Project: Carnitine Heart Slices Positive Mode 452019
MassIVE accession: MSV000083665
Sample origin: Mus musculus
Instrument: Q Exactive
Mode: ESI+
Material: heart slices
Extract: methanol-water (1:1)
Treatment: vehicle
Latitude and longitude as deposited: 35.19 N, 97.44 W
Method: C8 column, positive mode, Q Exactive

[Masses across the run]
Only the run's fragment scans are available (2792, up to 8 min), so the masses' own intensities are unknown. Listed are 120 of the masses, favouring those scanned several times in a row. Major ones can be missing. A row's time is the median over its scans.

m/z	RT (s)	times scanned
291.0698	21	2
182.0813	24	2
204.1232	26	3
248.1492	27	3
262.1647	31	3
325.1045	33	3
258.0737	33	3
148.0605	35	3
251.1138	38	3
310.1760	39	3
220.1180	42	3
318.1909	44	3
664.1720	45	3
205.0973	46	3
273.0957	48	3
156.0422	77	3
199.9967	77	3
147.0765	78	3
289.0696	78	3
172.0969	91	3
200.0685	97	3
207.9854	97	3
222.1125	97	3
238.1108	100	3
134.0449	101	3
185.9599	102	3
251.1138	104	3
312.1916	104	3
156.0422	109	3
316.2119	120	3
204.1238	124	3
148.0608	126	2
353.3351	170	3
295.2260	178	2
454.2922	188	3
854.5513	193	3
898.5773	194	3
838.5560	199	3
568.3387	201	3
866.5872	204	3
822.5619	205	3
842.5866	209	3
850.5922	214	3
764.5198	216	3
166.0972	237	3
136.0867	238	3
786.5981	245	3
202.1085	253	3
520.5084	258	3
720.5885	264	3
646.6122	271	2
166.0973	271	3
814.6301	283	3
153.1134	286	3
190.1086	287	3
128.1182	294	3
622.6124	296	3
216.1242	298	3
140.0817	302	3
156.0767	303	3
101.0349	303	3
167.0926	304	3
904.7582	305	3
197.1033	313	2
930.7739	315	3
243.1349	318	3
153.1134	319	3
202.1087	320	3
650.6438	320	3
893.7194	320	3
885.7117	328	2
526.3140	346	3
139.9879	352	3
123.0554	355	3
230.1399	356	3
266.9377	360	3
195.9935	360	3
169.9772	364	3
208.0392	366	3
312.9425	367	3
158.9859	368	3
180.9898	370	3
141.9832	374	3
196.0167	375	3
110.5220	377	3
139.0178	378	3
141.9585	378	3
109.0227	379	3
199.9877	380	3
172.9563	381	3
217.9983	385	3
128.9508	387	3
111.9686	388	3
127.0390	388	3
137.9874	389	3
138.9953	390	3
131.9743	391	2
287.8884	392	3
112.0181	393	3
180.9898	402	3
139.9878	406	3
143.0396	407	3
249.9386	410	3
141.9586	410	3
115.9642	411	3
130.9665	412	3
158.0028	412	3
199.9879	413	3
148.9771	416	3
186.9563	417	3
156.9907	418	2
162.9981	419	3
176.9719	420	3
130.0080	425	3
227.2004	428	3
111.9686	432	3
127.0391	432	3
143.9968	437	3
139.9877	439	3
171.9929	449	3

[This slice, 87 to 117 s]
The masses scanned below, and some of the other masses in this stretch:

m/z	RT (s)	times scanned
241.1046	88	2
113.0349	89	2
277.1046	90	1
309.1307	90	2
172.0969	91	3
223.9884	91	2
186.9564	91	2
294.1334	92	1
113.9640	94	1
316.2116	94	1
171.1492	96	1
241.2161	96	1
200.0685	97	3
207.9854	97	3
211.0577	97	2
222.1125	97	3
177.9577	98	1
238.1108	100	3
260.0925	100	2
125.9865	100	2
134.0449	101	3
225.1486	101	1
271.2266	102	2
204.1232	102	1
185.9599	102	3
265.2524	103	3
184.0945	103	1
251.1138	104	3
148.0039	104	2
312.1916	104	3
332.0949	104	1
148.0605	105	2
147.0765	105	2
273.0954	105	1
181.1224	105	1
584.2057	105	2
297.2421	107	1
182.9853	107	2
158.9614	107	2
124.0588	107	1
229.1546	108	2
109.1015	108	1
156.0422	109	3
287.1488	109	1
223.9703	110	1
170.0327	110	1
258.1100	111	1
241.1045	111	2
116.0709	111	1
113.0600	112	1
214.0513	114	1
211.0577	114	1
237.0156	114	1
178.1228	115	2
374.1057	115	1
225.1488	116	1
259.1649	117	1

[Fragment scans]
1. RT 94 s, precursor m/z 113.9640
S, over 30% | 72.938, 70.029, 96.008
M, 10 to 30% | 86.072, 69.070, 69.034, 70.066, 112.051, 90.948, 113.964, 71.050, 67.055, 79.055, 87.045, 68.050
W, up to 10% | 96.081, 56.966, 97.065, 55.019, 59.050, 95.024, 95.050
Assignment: No confident match or formula.

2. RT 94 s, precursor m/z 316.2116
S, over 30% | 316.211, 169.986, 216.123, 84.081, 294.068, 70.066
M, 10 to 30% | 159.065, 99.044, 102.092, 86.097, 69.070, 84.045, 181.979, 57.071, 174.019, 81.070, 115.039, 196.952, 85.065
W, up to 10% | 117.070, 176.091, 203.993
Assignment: Ion formula probably C16H30NO5+. Estimated probability 0.58.
Candidates for C16H29NO5 [M+H]+, with the chance of each: 0.30 COC(=O)CCC(=O)OCCN1C(C)(C)CC(O)CC1(C)C; 0.70 none of these
Fragment ions: 57.071 = C4H9+; 69.070 = C5H9+; 70.066 = C4H8N+; 81.070 = C6H9+; 84.045 = C4H6NO+; 84.081 = C5H10N+; 85.065 = C5H9O+; 86.097 = C5H12N+; 99.044 = C5H7O2+; 102.092 = C5H12NO+; 115.039 = C5H7O3+; 117.070 = C9H9+; 159.065 = C7H11O4+; 176.091 = C7H14NO4+; 216.123 = C10H18NO4+; 316.211 = C16H30NO5+ precursor

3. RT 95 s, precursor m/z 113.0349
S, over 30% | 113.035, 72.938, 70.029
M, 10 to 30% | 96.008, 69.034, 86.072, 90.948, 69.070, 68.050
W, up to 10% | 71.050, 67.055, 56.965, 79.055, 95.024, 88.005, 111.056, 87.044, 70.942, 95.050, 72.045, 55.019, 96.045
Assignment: Composition C4H5N2O2+; not identified further.

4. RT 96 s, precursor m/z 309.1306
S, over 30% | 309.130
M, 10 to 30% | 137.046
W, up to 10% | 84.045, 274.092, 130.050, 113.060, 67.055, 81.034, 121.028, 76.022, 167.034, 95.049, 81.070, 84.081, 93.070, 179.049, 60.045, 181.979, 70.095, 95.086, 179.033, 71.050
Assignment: Ion formula probably C11H21N2O8+. This spectrum alone may not be enough to confirm it. Estimated probability 0.63.
Fragment ions: 60.045 = C2H6NO+; 67.055 = C5H7+; 71.050 = C4H7O+; 81.034 = C5H5O+; 81.070 = C6H9+; 84.045 = C4H6NO+; 84.081 = C5H10N+; 93.070 = C7H9+; 95.049 = C6H7O+; 95.086 = C7H11+; 113.060 = C6H9O2+; 121.028 = C7H5O2+; 130.050 = C5H8NO3+; 167.034 = C8H7O4+; 179.033 = C9H7O4+; 274.092 = C11H16NO7+ loss of H2O + NH3; 309.130 = C11H21N2O8+ precursor

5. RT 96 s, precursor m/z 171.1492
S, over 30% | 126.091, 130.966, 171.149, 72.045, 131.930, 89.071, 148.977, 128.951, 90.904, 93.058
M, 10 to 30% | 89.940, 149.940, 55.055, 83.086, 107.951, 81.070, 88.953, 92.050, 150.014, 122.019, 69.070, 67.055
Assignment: Ion C9H19N2O+, likely [M+H]+ of C9H18N2O; structure open. This scan alone may not settle the call. Estimated probability 0.72.
Fragment ions: 55.055 = C4H7+; 67.055 = C5H7+; 69.070 = C5H9+; 72.045 = C3H6NO+ loss of C6H13N; 81.070 = C6H9+ loss of C3H10N2O; 83.086 = C6H11+ loss of C3H8N2O; 89.071 = C3H9N2O+ loss of C6H10; 92.050 = C6H6N+; 93.058 = C6H7N+•; 126.091 = C7H12NO+ loss of C2H7N; 171.149 = C9H19N2O+ precursor

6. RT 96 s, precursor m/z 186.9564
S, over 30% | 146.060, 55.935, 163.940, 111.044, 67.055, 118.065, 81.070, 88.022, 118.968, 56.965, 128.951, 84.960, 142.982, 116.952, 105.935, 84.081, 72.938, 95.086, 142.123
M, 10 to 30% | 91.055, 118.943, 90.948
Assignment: Probably not a sample metabolite as such: iron adduct ion, FeC4H5NO4+. Estimated probability 0.86.

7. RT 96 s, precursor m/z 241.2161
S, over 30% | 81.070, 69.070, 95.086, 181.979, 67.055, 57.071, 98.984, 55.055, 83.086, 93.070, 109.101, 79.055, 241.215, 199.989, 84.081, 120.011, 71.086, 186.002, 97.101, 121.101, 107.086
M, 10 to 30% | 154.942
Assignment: Fragments with one fitting formula: 109.101 C8H13+, 97.101 C7H13+, 95.086 C7H11+, 83.086 C6H11+, 81.070 C6H9+, 71.086 C5H11+, 69.070 C5H9+, 67.055 C5H7+, 57.071 C4H9+, 55.055 C4H7+.

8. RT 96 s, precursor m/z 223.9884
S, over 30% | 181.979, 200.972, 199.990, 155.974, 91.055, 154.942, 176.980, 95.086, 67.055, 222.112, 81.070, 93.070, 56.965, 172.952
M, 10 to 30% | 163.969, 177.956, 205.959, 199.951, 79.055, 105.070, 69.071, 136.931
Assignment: Likely inorganic or metal-containing ion. This scan alone may not settle the call. Estimated probability 0.78.

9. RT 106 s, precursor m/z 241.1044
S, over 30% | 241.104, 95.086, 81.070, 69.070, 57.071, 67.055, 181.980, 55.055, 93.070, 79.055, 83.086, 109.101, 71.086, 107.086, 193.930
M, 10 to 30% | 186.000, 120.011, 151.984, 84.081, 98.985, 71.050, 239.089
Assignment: Fragments with one fitting formula: 109.101 C8H13+, 95.086 C7H11+, 83.086 C6H11+, 81.070 C6H9+, 79.055 C6H7+, 71.086 C5H11+, 71.050 C4H7O+, 69.070 C5H9+, 67.055 C5H7+, 57.071 C4H9+, 55.055 C4H7+.

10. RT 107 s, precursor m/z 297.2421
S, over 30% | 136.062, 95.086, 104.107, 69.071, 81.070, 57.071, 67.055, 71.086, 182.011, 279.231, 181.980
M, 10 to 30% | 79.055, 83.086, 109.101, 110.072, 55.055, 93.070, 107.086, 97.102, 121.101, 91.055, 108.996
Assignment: Fragments with one fitting formula: 121.101 C9H13+, 109.101 C8H13+, 107.086 C8H11+, 104.107 C5H14NO+, 97.102 C7H13+, 95.086 C7H11+, 93.070 C7H9+, 91.055 C7H7+, 83.086 C6H11+, 81.070 C6H9+, 79.055 C6H7+, 71.086 C5H11+, 69.071 C5H9+, 67.055 C5H7+, 57.071 C4H9+, 55.055 C4H7+. Often a marker: 104.107 (choline), 91.055 (benzyl or tropylium); isomers are possible.

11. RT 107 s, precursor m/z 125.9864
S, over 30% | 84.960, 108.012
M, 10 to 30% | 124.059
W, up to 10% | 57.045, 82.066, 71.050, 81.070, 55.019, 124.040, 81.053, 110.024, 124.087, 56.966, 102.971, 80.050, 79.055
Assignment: Unassigned.

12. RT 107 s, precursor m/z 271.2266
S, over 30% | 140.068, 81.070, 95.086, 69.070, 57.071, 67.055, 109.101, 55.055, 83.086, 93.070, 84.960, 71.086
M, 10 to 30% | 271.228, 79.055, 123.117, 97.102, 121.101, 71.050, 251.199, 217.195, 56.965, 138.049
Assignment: Precursor loses 3 H2O to 217.195. Fragments with one fitting formula: 123.117 C9H15+, 109.101 C8H13+, 97.102 C7H13+, 95.086 C7H11+, 83.086 C6H11+, 81.070 C6H9+, 71.086 C5H11+, 71.050 C4H7O+, 69.070 C5H9+, 67.055 C5H7+, 57.071 C4H9+, 55.055 C4H7+.

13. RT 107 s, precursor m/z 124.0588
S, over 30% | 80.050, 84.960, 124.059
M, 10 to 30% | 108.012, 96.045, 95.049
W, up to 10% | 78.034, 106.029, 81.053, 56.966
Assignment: Unknown.

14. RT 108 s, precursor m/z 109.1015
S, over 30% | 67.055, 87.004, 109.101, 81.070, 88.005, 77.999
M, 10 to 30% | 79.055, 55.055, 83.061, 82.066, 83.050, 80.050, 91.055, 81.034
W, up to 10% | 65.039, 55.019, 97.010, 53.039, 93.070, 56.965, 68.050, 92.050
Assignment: Ion formula probably C8H13+. This scan alone may not settle the call.

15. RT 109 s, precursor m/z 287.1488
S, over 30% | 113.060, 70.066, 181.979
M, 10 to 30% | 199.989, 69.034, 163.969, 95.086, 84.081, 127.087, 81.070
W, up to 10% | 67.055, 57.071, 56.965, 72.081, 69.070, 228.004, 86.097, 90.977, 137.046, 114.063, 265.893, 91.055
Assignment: Fragments with one fitting formula: 95.086 C7H11+, 86.097 C5H12N+, 84.081 C5H10N+, 81.070 C6H9+, 72.081 C4H10N+, 70.066 C4H8N+, 69.070 C5H9+, 69.034 C4H5O+, 67.055 C5H7+, 57.071 C4H9+. Often a marker: 70.066 (proline immonium); isomers are possible.

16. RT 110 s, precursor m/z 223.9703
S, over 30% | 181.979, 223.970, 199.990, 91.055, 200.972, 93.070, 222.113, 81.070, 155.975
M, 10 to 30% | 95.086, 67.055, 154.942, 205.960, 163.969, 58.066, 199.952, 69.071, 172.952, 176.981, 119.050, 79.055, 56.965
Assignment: Precursor loses H2O to 205.960.

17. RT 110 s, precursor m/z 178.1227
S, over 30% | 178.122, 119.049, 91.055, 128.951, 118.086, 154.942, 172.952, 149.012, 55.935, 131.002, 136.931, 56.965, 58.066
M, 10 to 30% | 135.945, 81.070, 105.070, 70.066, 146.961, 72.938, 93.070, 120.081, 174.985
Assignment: Ion C11H16NO+, likely [M+H]+ of C11H15NO; structure open. Some main peaks are unassigned, so the spectrum may be mixed.

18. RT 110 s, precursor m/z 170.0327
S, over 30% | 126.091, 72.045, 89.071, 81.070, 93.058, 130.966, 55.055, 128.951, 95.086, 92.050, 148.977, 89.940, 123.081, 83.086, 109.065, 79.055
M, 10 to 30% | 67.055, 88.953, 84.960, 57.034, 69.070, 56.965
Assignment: Fragments with one fitting formula: 89.071 C3H9N2O+.

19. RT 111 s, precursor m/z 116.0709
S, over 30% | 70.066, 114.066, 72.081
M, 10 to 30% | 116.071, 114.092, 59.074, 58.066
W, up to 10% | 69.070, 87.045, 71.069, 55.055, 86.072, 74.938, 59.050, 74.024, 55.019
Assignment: Ion C5H10NO2+, likely [M+H]+ of C5H9NO2; structure open. Estimated probability 0.86.
Candidates for C5H9NO2 [M+H]+, with the chance of each: 0.25 Proline, O=C(O)C1CCCN1; 0.07 Allylglycine, C=CCC(N)C(=O)O; 0.68 none of these
Fragment ions: 55.055 = C4H7+ loss of CH3NO2; 58.066 = C3H8N+ loss of C2H2O2; 70.066 = C4H8N+ loss of CH2O2; 72.081 = C4H10N+ loss of CO2; 87.045 = C4H7O2+ loss of CH3N; 116.071 = C5H10NO2+ precursor

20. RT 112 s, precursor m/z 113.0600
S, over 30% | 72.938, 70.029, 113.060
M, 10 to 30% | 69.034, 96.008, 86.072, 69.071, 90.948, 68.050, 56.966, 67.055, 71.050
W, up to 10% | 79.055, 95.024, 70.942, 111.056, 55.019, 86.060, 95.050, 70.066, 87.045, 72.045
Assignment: Ion formula probably C6H9O2+. Possibly formed in the source.

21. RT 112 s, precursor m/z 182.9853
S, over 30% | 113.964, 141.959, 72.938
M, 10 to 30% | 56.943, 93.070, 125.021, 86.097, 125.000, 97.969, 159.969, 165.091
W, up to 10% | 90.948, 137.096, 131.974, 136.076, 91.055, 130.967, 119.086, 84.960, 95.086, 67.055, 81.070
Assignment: Likely inorganic or metal-containing ion. Estimated probability 0.80.

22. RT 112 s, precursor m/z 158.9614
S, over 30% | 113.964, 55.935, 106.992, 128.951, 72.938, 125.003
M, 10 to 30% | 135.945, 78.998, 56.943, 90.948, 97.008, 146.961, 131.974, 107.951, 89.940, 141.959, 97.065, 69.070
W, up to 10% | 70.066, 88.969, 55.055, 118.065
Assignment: Likely salt cluster ion. Estimated probability 0.80.

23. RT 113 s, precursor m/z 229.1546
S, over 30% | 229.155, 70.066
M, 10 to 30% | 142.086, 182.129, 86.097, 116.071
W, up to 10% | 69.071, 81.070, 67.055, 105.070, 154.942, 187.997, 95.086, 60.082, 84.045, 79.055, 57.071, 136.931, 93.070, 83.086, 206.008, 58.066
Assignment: Ion formula probably C11H21N2O3+. Estimated probability 0.78.
Fragment ions: 57.071 = C4H9+; 58.066 = C3H8N+; 60.082 = C3H10N+; 67.055 = C5H7+; 69.071 = C5H9+; 70.066 = C4H8N+; 79.055 = C6H7+; 81.070 = C6H9+; 83.086 = C6H11+; 84.045 = C4H6NO+; 86.097 = C5H12N+; 93.070 = C7H9+; 95.086 = C7H11+; 105.070 = C8H9+; 116.071 = C5H10NO2+; 142.086 = C7H12NO2+ loss of C4H9NO; 229.155 = C11H21N2O3+ precursor

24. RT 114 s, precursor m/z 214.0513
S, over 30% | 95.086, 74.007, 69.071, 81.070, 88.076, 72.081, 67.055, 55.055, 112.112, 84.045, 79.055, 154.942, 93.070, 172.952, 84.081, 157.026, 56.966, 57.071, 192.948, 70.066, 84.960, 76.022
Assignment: Unknown.

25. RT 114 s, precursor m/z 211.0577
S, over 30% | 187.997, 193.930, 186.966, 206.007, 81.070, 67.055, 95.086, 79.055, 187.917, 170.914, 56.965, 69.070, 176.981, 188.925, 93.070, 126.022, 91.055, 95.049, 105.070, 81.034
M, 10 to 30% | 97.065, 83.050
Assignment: Fragments with one fitting formula: 97.065 C6H9O+, 95.049 C6H7O+, 83.050 C5H7O+, 81.070 C6H9+, 81.034 C5H5O+, 79.055 C6H7+, 69.070 C5H9+, 67.055 C5H7+.

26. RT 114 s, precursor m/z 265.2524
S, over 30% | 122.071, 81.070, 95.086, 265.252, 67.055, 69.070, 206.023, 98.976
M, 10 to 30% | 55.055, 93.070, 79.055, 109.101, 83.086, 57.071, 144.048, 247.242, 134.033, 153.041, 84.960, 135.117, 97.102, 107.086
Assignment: Fragments with one fitting formula: 135.117 C10H15+, 109.101 C8H13+, 107.086 C8H11+, 97.102 C7H13+, 95.086 C7H11+, 93.070 C7H9+, 83.086 C6H11+, 81.070 C6H9+, 79.055 C6H7+, 69.070 C5H9+, 67.055 C5H7+, 57.071 C4H9+, 55.055 C4H7+.

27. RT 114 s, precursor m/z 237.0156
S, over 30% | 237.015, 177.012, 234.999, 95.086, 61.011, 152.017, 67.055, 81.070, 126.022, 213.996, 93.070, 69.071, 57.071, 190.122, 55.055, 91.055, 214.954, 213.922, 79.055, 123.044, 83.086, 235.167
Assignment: Ion formula probably C10H9N2OS2+. This scan alone may not settle the call.

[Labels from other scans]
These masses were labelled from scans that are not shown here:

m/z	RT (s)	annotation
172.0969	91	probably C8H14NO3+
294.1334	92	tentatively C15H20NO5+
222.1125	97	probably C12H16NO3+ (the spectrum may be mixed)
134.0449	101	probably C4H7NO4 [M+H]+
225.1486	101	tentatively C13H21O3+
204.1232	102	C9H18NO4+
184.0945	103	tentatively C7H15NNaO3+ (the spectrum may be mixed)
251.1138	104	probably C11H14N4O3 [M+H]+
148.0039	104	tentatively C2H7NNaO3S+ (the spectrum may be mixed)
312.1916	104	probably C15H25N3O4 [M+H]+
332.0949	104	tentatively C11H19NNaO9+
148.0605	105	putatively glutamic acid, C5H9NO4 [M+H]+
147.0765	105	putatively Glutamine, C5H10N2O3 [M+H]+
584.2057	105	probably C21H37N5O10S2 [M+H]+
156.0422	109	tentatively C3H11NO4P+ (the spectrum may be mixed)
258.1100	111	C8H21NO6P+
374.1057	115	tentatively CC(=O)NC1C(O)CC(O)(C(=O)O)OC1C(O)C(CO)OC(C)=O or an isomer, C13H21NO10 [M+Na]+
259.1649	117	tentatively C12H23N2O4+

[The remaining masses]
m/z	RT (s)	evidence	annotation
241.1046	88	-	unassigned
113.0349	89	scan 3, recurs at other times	probably C4H5N2O2+ (perhaps background, or a peak's tail)
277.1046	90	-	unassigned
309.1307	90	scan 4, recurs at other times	tentatively C11H21N2O8+ (perhaps background, or a peak's tail)
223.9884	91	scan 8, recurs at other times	probably an inorganic or metal-containing ion (perhaps background, or a peak's tail)
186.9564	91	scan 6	probably an iron adduct ion
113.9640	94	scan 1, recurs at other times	unassigned (perhaps background, or a peak's tail)
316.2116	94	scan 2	tentatively C16H30NO5+
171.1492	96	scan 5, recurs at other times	probably C9H18N2O [M+H]+ (perhaps background, or a peak's tail)
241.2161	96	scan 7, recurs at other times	unassigned (perhaps background, or a peak's tail)
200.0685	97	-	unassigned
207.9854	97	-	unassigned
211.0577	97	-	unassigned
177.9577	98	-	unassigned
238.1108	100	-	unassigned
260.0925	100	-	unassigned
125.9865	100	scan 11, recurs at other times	unassigned (perhaps background, or a peak's tail)
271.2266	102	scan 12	unassigned
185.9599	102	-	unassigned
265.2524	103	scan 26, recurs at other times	unassigned (perhaps background, or a peak's tail)
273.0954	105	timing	probably [M+Na]+ of the molecule that gives 251.1138 (C11H14N4O3)
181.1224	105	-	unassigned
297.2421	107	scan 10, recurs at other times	unassigned (perhaps background, or a peak's tail)
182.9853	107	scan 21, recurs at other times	probably an inorganic or metal-containing ion (perhaps background, or a peak's tail)
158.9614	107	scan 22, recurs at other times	probably a salt cluster ion (perhaps background, or a peak's tail)
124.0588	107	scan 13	unassigned
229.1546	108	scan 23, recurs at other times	tentatively C11H21N2O3+ (perhaps background, or a peak's tail)
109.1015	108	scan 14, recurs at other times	tentatively C8H13+ (perhaps background, or a peak's tail)
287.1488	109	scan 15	unassigned
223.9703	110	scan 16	unassigned
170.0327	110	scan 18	unassigned
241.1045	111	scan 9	unassigned
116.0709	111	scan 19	probably C5H9NO2 [M+H]+
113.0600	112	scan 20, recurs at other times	tentatively C6H9O2+ (perhaps background, or a peak's tail)
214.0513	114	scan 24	unassigned
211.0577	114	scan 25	unassigned
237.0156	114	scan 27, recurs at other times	tentatively C10H9N2OS2+ (perhaps background, or a peak's tail)
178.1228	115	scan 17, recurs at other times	probably C11H15NO [M+H]+ (the spectrum may be mixed) (perhaps background, or a peak's tail)
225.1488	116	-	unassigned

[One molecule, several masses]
- At 104 s, 2 masses probably come from one molecule, C11H14N4O3: 251.1138 [M+H]+ and 273.0954 [M+Na]+.